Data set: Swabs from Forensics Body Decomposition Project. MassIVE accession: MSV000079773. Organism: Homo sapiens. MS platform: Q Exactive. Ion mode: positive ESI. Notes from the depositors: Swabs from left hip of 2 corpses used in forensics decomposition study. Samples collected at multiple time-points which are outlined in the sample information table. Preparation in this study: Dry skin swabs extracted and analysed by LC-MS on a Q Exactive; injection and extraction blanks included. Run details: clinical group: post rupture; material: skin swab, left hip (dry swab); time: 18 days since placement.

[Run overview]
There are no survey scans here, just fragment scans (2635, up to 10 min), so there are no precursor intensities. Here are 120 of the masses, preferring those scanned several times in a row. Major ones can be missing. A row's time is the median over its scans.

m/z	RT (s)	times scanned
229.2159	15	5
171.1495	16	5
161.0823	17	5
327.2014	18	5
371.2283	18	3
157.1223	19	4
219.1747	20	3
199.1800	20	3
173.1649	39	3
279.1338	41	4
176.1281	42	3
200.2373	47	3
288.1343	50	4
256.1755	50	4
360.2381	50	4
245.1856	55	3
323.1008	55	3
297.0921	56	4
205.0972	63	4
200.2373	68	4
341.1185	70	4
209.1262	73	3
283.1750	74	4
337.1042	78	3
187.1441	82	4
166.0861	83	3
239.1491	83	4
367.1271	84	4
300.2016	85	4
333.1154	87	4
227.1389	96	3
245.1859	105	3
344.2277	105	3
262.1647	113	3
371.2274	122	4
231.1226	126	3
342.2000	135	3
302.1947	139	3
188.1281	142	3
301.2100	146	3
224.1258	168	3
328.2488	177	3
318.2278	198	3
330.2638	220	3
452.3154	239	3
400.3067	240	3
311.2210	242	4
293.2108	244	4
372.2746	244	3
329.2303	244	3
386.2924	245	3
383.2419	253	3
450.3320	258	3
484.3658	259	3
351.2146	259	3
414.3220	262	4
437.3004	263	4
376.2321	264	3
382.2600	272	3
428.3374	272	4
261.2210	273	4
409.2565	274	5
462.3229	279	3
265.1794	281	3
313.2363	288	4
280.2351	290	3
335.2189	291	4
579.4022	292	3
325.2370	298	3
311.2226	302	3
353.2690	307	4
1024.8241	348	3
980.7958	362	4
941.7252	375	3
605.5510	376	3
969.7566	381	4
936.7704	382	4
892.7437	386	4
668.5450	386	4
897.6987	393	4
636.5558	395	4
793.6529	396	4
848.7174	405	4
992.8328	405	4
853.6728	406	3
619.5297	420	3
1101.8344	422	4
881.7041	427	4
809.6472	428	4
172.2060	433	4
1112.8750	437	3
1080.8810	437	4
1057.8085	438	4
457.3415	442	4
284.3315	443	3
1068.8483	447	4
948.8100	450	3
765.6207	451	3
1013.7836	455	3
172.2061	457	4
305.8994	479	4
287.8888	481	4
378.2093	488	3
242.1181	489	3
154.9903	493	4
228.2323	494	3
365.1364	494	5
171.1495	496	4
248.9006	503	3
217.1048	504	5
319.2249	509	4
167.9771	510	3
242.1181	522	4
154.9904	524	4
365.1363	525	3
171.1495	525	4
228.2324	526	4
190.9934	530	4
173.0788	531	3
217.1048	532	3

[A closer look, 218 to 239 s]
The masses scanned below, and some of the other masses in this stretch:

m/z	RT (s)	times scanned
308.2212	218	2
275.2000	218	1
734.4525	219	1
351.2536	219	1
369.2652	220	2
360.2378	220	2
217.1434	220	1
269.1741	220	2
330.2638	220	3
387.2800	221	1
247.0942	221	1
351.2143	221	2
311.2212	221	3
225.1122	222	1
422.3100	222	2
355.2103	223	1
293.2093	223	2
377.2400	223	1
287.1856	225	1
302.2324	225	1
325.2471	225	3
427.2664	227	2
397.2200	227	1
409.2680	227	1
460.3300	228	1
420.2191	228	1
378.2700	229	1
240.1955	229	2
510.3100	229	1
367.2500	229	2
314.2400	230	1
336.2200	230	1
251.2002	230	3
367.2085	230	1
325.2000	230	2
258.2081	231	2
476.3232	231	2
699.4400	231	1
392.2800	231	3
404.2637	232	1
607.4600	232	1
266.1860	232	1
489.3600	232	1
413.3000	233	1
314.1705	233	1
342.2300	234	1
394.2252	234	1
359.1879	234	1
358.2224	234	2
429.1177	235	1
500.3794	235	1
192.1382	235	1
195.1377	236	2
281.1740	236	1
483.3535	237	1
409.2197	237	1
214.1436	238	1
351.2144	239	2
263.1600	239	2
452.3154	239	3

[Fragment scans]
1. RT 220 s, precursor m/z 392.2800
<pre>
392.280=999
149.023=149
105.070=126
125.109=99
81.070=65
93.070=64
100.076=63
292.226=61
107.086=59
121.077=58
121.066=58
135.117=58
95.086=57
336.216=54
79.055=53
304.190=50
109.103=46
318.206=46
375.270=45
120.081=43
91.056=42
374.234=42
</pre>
Ion formula probably C23H38NO4+.
Peak formulas, by exact mass:
- 392.280 precursor
- 336.216 C19H30NO4+ loss of C4H8
- 318.206 C19H28NO3+ loss of C4H10O
- 304.190 C18H26NO3+ loss of C5H12O
- 149.023 C8H5O3+
- 135.117 C10H15+
- 120.081 C8H10N+
- 107.086 C8H11+
- 105.070 C8H9+
- 100.076 C5H10NO+
- 95.086 C7H11+
- 93.070 C7H9+
- 81.070 C6H9+
- 79.055 C6H7+

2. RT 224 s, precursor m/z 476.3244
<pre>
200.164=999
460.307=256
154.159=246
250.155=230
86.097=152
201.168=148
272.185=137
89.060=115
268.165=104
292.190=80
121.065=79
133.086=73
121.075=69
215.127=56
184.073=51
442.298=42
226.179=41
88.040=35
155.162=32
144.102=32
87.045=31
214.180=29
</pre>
Low-mass fragments fit 154.159 C10H20N+, 89.060 C4H9O2+, 86.097 C5H12N+.

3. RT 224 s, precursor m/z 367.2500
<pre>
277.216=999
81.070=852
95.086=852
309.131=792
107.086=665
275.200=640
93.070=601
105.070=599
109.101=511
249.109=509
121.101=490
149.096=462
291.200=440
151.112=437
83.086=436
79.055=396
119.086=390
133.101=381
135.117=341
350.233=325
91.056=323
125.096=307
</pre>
Ion formula C21H35O5+; adduct and structure open.
Peak formulas, by exact mass:
- 277.216 C18H29O2+ loss of C3H6O3
- 275.200 C18H27O2+ loss of C3H8O3
- 151.112 C10H15O+
- 149.096 C10H13O+
- 135.117 C10H15+
- 133.101 C10H13+
- 125.096 C8H13O+
- 119.086 C9H11+
- 109.101 C8H13+
- 107.086 C8H11+
- 105.070 C8H9+
- 95.086 C7H11+
- 93.070 C7H9+
- 83.086 C6H11+
- 81.070 C6H9+
- 79.055 C6H7+

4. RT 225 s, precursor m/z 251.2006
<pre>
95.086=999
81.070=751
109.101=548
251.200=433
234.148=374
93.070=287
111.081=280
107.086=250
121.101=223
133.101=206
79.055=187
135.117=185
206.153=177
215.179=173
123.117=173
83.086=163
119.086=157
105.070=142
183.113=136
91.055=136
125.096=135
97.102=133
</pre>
Ion formula C16H27O2+; adduct and structure open.
Peak formulas, by exact mass:
- 251.200 precursor
- 215.179 C16H23+ loss of 2 H2O
- 135.117 C10H15+ loss of C6H12O2
- 133.101 C10H13+ loss of C6H14O2
- 125.096 C8H13O+ loss of C8H14O
- 123.117 C9H15+ loss of C7H12O2
- 119.086 C9H11+ loss of C7H16O2
- 111.081 C7H11O+ loss of C9H16O
- 109.101 C8H13+ loss of C8H14O2
- 107.086 C8H11+ loss of C8H16O2
- 105.070 C8H9+ loss of C8H18O2
- 97.102 C7H13+ loss of C9H14O2
- 95.086 C7H11+ loss of C9H16O2
- 93.070 C7H9+ loss of C9H18O2
- 91.055 C7H7+ loss of C9H20O2
- 83.086 C6H11+ loss of C10H16O2
- 81.070 C6H9+ loss of C10H18O2
- 79.055 C6H7+ loss of C10H20O2

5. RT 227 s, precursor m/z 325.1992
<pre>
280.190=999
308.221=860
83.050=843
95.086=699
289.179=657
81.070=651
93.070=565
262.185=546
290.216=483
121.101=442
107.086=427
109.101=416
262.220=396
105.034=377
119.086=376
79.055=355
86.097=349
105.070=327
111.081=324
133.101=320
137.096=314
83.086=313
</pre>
Precursor loses 2 H2O to 289.179. Low-mass fragments fit 133.101 C10H13+, 119.086 C9H11+, 111.081 C7H11O+, 109.101 C8H13+, 107.086 C8H11+, 105.070 C8H9+, 95.086 C7H11+, 93.070 C7H9+, 86.097 C5H12N+, 83.086 C6H11+, 83.050 C5H7O+, 81.070 C6H9+, 79.055 C6H7+.

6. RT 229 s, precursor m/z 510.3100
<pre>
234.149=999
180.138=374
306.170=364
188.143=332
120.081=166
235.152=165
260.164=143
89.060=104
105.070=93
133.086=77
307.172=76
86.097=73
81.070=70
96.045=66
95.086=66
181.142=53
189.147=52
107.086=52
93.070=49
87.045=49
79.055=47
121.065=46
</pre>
Low-mass fragments fit 120.081 C8H10N+, 107.086 C8H11+, 105.070 C8H9+, 96.045 C5H6NO+, 95.086 C7H11+, 89.060 C4H9O2+, 86.097 C5H12N+, 81.070 C6H9+.

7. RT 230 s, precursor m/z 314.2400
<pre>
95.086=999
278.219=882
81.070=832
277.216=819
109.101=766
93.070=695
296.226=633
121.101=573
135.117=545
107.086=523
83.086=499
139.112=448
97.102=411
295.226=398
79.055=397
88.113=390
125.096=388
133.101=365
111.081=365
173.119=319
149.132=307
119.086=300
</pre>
Precursor loses 2 H2O to 278.219. Low-mass fragments fit 111.081 C7H11O+, 109.101 C8H13+, 107.086 C8H11+, 97.102 C7H13+, 95.086 C7H11+, 93.070 C7H9+, 88.113 C5H14N+, 83.086 C6H11+, 81.070 C6H9+, 79.055 C6H7+.

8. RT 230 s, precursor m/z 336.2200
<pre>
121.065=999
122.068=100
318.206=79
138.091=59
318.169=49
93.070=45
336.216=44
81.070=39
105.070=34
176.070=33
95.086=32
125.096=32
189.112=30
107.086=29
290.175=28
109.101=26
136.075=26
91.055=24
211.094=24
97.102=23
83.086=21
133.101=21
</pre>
Tentative formulas, best first: C16H34NO4S+, score 0.83. The first would be C16H33NO4S as [M+H]+. If C16H34NO4S+: assigned product ions: 138.091 C8H12NO+, 121.065 C8H9O+, 93.070 C7H9+.

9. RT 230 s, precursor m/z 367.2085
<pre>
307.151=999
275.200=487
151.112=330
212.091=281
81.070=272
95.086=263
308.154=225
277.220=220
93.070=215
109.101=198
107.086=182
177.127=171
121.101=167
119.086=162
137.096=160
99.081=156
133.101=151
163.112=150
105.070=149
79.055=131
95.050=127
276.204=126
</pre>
Low-mass fragments fit 133.101 C10H13+, 119.086 C9H11+, 109.101 C8H13+, 107.086 C8H11+, 105.070 C8H9+, 99.081 C6H11O+, 95.086 C7H11+, 95.050 C6H7O+, 93.070 C7H9+, 81.070 C6H9+, 79.055 C6H7+.

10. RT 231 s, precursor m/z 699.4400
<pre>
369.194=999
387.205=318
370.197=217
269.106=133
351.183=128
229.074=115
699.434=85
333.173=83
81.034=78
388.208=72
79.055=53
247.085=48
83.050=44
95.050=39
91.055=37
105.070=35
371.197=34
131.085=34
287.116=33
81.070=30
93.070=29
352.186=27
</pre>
Low-mass fragments fit 81.034 C5H5O+, 79.055 C6H7+.

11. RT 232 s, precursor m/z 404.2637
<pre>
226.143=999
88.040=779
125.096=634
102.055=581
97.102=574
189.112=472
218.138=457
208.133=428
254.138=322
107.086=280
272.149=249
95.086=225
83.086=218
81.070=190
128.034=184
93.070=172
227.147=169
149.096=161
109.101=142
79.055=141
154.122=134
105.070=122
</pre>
Ion formula probably C20H38NO7+.
Peak formulas, by exact mass:
- 272.149 C13H22NO5+ loss of C7H16O2
- 226.143 C12H20NO3+ loss of C8H18O4
- 218.138 C10H20NO4+ loss of C10H18O3
- 208.133 C12H18NO2+
- 189.112 C9H17O4+
- 154.122 C9H16NO+
- 149.096 C10H13O+
- 128.034 C5H6NO3+
- 125.096 C8H13O+
- 109.101 C8H13+
- 107.086 C8H11+
- 105.070 C8H9+
- 102.055 C4H8NO2+
- 97.102 C7H13+
- 95.086 C7H11+
- 93.070 C7H9+
- 88.040 C3H6NO2+
- 83.086 C6H11+
- 81.070 C6H9+
- 79.055 C6H7+

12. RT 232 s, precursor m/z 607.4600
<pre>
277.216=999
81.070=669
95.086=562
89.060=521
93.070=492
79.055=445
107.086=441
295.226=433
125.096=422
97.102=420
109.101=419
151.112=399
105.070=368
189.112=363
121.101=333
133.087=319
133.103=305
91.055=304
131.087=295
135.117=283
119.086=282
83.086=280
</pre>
Low-mass fragments fit 135.117 C10H15+, 125.096 C8H13O+, 119.086 C9H11+, 109.101 C8H13+, 107.086 C8H11+, 105.070 C8H9+, 97.102 C7H13+, 95.086 C7H11+, 93.070 C7H9+, 91.055 C7H7+, 89.060 C4H9O2+, 83.086 C6H11+, 81.070 C6H9+, 79.055 C6H7+.

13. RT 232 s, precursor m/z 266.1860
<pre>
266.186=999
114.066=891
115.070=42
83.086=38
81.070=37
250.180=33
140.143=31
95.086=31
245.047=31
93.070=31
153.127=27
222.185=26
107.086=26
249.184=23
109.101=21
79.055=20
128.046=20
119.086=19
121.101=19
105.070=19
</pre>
Ion formula probably C14H24N3O2+. The call may need more than this one scan.
Peak formulas, by exact mass:
- 266.186 precursor
- 114.066 C4H8N3O+ loss of C10H16O
- 83.086 C6H11+ loss of C8H13N3O2
- 81.070 C6H9+ loss of C8H15N3O2

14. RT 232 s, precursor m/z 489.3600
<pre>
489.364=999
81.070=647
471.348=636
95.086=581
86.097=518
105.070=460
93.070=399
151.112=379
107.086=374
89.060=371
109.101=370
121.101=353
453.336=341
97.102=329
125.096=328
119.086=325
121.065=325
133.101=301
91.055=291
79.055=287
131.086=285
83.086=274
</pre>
Low-mass fragments fit 133.101 C10H13+, 131.086 C10H11+, 125.096 C8H13O+, 121.065 C8H9O+, 119.086 C9H11+, 109.101 C8H13+, 107.086 C8H11+, 105.070 C8H9+, 97.102 C7H13+, 95.086 C7H11+, 93.070 C7H9+, 91.055 C7H7+, 89.060 C4H9O2+, 86.097 C5H12N+, 83.086 C6H11+, 81.070 C6H9+, 79.055 C6H7+.

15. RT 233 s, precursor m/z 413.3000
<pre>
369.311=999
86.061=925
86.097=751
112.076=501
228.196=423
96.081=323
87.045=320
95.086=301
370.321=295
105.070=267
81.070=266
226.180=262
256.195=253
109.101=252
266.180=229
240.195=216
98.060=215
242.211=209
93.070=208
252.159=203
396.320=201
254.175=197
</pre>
Precursor loses CO2 to 369.311. Low-mass fragments fit 112.076 C6H10NO+, 109.101 C8H13+, 105.070 C8H9+, 98.060 C5H8NO+, 96.081 C6H10N+, 95.086 C7H11+, 93.070 C7H9+, 87.045 C4H7O2+, 86.097 C5H12N+, 86.061 C4H8NO+, 81.070 C6H9+. Tentative formulas, best first: C22H41N2O5+, score 0.49.

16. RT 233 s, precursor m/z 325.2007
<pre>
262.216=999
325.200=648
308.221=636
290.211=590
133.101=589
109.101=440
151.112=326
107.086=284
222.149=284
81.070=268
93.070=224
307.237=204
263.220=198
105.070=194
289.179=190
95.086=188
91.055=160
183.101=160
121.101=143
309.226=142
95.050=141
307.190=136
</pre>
Ion formula probably C18H29O5+.
Peak formulas, by exact mass:
- 325.200 precursor
- 307.190 C18H27O4+ loss of H2O
- 289.179 C18H25O3+ loss of 2 H2O
- 183.101 C10H15O3+ loss of C8H14O2
- 151.112 C10H15O+ loss of C8H14O4
- 133.101 C10H13+ loss of C8H16O5
- 109.101 C8H13+
- 107.086 C8H11+
- 105.070 C8H9+
- 95.086 C7H11+
- 95.050 C6H7O+
- 93.070 C7H9+
- 91.055 C7H7+
- 81.070 C6H9+

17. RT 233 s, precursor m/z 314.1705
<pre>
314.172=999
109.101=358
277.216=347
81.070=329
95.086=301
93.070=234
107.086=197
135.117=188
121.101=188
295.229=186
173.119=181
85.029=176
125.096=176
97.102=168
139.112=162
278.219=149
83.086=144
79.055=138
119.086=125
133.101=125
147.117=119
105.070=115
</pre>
Low-mass fragments fit 133.101 C10H13+, 119.086 C9H11+, 109.101 C8H13+, 107.086 C8H11+, 105.070 C8H9+, 97.102 C7H13+, 95.086 C7H11+, 93.070 C7H9+, 85.029 C4H5O2+, 83.086 C6H11+, 81.070 C6H9+, 79.055 C6H7+.

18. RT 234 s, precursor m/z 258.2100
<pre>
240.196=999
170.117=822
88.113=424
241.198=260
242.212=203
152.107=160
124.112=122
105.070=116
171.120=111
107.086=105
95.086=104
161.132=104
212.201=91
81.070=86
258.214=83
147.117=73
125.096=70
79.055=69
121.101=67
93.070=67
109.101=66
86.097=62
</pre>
No annotation.

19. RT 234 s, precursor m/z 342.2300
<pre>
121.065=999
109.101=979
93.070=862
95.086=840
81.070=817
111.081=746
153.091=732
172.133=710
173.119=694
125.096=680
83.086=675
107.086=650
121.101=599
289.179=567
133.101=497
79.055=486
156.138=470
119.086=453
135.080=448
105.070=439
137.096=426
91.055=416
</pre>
Low-mass fragments fit 133.101 C10H13+, 125.096 C8H13O+, 121.065 C8H9O+, 119.086 C9H11+, 111.081 C7H11O+, 109.101 C8H13+, 107.086 C8H11+, 105.070 C8H9+, 95.086 C7H11+, 93.070 C7H9+, 91.055 C7H7+, 83.086 C6H11+, 81.070 C6H9+, 79.055 C6H7+.

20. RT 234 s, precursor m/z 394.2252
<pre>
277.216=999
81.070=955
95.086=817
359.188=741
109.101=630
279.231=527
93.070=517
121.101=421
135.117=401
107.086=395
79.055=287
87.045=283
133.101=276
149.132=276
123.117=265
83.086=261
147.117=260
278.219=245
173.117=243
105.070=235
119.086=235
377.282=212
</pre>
Ion formula C18H36NO6S+; adduct and structure open.
Peak formulas, by exact mass:
- 359.188 C18H31O5S+ loss of H2O + NH3
- 173.117 C9H17O3+
- 149.132 C11H17+
- 147.117 C11H15+
- 135.117 C10H15+
- 133.101 C10H13+
- 123.117 C9H15+
- 119.086 C9H11+
- 109.101 C8H13+
- 107.086 C8H11+
- 105.070 C8H9+
- 95.086 C7H11+
- 93.070 C7H9+
- 87.045 C4H7O2+
- 83.086 C6H11+
- 81.070 C6H9+
- 79.055 C6H7+

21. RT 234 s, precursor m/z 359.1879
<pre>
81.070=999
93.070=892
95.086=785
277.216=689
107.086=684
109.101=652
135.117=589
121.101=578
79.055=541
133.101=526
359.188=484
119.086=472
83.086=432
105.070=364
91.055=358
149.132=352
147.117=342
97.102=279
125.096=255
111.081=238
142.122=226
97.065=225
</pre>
Low-mass fragments fit 149.132 C11H17+, 147.117 C11H15+, 135.117 C10H15+, 133.101 C10H13+, 125.096 C8H13O+, 119.086 C9H11+, 111.081 C7H11O+, 109.101 C8H13+, 107.086 C8H11+, 105.070 C8H9+, 97.102 C7H13+, 97.065 C6H9O+, 95.086 C7H11+, 93.070 C7H9+, 91.055 C7H7+, 83.086 C6H11+, 81.070 C6H9+, 79.055 C6H7+. Tentative formulas, best first: C21H28ClN2O+, score 0.14.

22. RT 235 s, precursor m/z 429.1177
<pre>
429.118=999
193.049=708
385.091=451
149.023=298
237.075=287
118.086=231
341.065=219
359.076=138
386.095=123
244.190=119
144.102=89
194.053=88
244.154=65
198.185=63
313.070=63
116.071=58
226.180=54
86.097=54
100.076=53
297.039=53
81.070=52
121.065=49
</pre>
C22H21O9+; most likely C22H20O9 as [M+H]+. No structure assigned.
Possible structures for C22H20O9 [M+H]+ (probability):
- O=C1OCCOCCOC(=O)c2ccc(cc2)C(=O)OCCOC(=O)c2ccc1cc2 52%
- O=C1OCCOCCOC(=O)c2cccc(c2)C(=O)OCCOC(=O)c2cccc1c2 8%
- none of these 40%
Peak formulas, by exact mass:
- 429.118 precursor
- 385.091 C20H17O8+ loss of C2H4O
- 359.076 C18H15O8+ loss of C4H6O
- 341.065 C18H13O7+ loss of C4H8O2
- 313.070 C17H13O6+ loss of C5H8O3
- 297.039 C16H9O6+ loss of C6H12O3
- 237.075 C12H13O5+ loss of C10H8O4
- 193.049 C10H9O4+
- 149.023 C8H5O3+
- 121.065 C8H9O+
- 81.070 C6H9+

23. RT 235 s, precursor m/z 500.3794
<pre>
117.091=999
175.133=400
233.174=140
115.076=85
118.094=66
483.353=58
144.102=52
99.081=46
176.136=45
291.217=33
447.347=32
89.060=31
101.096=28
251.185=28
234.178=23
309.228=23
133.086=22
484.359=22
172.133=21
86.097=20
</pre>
Likely PPG (8), CC(O)COC(C)COC(C)COC(C)COC(C)COC(C)COC(C)COC(C)CO (C24H50O9, [M+NH4]+). Class: Organooxygen compounds.
Possible structures for C24H50O9 [M+NH4]+ (probability):
- PPG (8), CC(O)COC(C)COC(C)COC(C)COC(C)COC(C)COC(C)COC(C)CO 75%
- OCCCOCCCOCCCOCCCOCCCOCCCOCCCOCCCO 5%
- CC(O)COC(C)COC(C)COC(C)COCC(C)OCC(C)OCC(C)OCC(C)O 4%
- none of these 16%
Peak formulas, by exact mass:
- 483.353 C24H51O9+ loss of NH3
- 233.174 C12H25O4+
- 175.133 C9H19O3+
- 117.091 C6H13O2+
- 115.076 C6H11O2+
- 99.081 C6H11O+

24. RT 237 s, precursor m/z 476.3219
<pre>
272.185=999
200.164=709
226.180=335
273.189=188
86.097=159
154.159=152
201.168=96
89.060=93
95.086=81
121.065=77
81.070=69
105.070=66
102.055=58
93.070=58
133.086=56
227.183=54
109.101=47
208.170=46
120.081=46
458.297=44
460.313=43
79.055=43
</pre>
Tentative formulas, best first: C24H46NO8+, score 0.64. If C24H46NO8+: fragment formulas: 272.185 C14H26NO4+, 226.180 C13H24NO2+, 208.170 C13H22NO+, 200.164 C11H22NO2+, 154.159 C10H20N+, 133.086 C6H13O3+, 121.065 C8H9O+, 109.101 C8H13+, 105.070 C8H9+, 95.086 C7H11+, 93.070 C7H9+, 89.060 C4H9O2+, 81.070 C6H9+, 79.055 C6H7+.

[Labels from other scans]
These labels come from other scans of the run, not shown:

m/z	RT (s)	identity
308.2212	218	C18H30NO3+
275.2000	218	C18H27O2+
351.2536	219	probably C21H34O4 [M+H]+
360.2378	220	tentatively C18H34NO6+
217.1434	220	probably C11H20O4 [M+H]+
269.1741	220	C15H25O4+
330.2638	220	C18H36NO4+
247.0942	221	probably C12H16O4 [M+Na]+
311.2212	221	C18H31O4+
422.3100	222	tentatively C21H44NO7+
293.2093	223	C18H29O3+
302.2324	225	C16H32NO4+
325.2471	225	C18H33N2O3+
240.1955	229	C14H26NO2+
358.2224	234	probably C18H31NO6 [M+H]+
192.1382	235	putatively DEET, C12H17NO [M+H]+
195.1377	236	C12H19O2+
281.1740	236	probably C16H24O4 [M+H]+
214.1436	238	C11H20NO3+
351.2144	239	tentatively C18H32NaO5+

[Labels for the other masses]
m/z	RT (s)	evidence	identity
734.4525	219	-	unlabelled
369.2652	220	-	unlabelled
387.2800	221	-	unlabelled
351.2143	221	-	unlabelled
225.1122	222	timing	probably [M+H]+ of the molecule that gives 247.0942 (C12H16O4)
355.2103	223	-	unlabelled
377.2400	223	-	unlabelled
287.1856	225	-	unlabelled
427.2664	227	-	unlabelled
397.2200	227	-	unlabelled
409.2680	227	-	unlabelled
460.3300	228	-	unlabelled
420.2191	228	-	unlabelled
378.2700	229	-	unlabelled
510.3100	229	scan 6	unlabelled
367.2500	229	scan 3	C21H35O5+
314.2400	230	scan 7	unlabelled
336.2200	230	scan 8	unlabelled
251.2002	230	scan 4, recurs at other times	C16H27O2+ (perhaps background, or a peak's tail)
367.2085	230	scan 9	unlabelled
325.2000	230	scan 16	tentatively C18H29O5+
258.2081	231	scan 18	unlabelled
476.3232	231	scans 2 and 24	unlabelled
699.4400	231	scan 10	unlabelled
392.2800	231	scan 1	tentatively C23H38NO4+
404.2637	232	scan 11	tentatively C20H38NO7+
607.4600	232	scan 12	unlabelled
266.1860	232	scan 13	tentatively C14H24N3O2+
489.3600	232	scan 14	unlabelled
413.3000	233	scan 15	unlabelled
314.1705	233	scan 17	unlabelled
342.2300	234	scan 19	unlabelled
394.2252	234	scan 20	C18H36NO6S+
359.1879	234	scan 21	unlabelled
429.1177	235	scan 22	probably C22H20O9 [M+H]+
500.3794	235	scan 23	likely PPG (8), C24H50O9 [M+NH4]+, usually a lab contaminant
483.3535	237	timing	probably [M+H]+ of the molecule that gives 500.3794 (likely PPG (8)), usually a lab contaminant
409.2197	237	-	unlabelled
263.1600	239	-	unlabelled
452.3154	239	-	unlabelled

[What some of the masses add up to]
- At 221 s, 2 masses probably come from one molecule, C12H16O4: 247.0942 [M+Na]+ and 225.1122 [M+H]+.
- At 235 s, 2 masses probably come from one molecule, likely PPG (8) (C24H50O9), usually a lab contaminant: 500.3794 [M+NH4]+ and 483.3535 [M+H]+.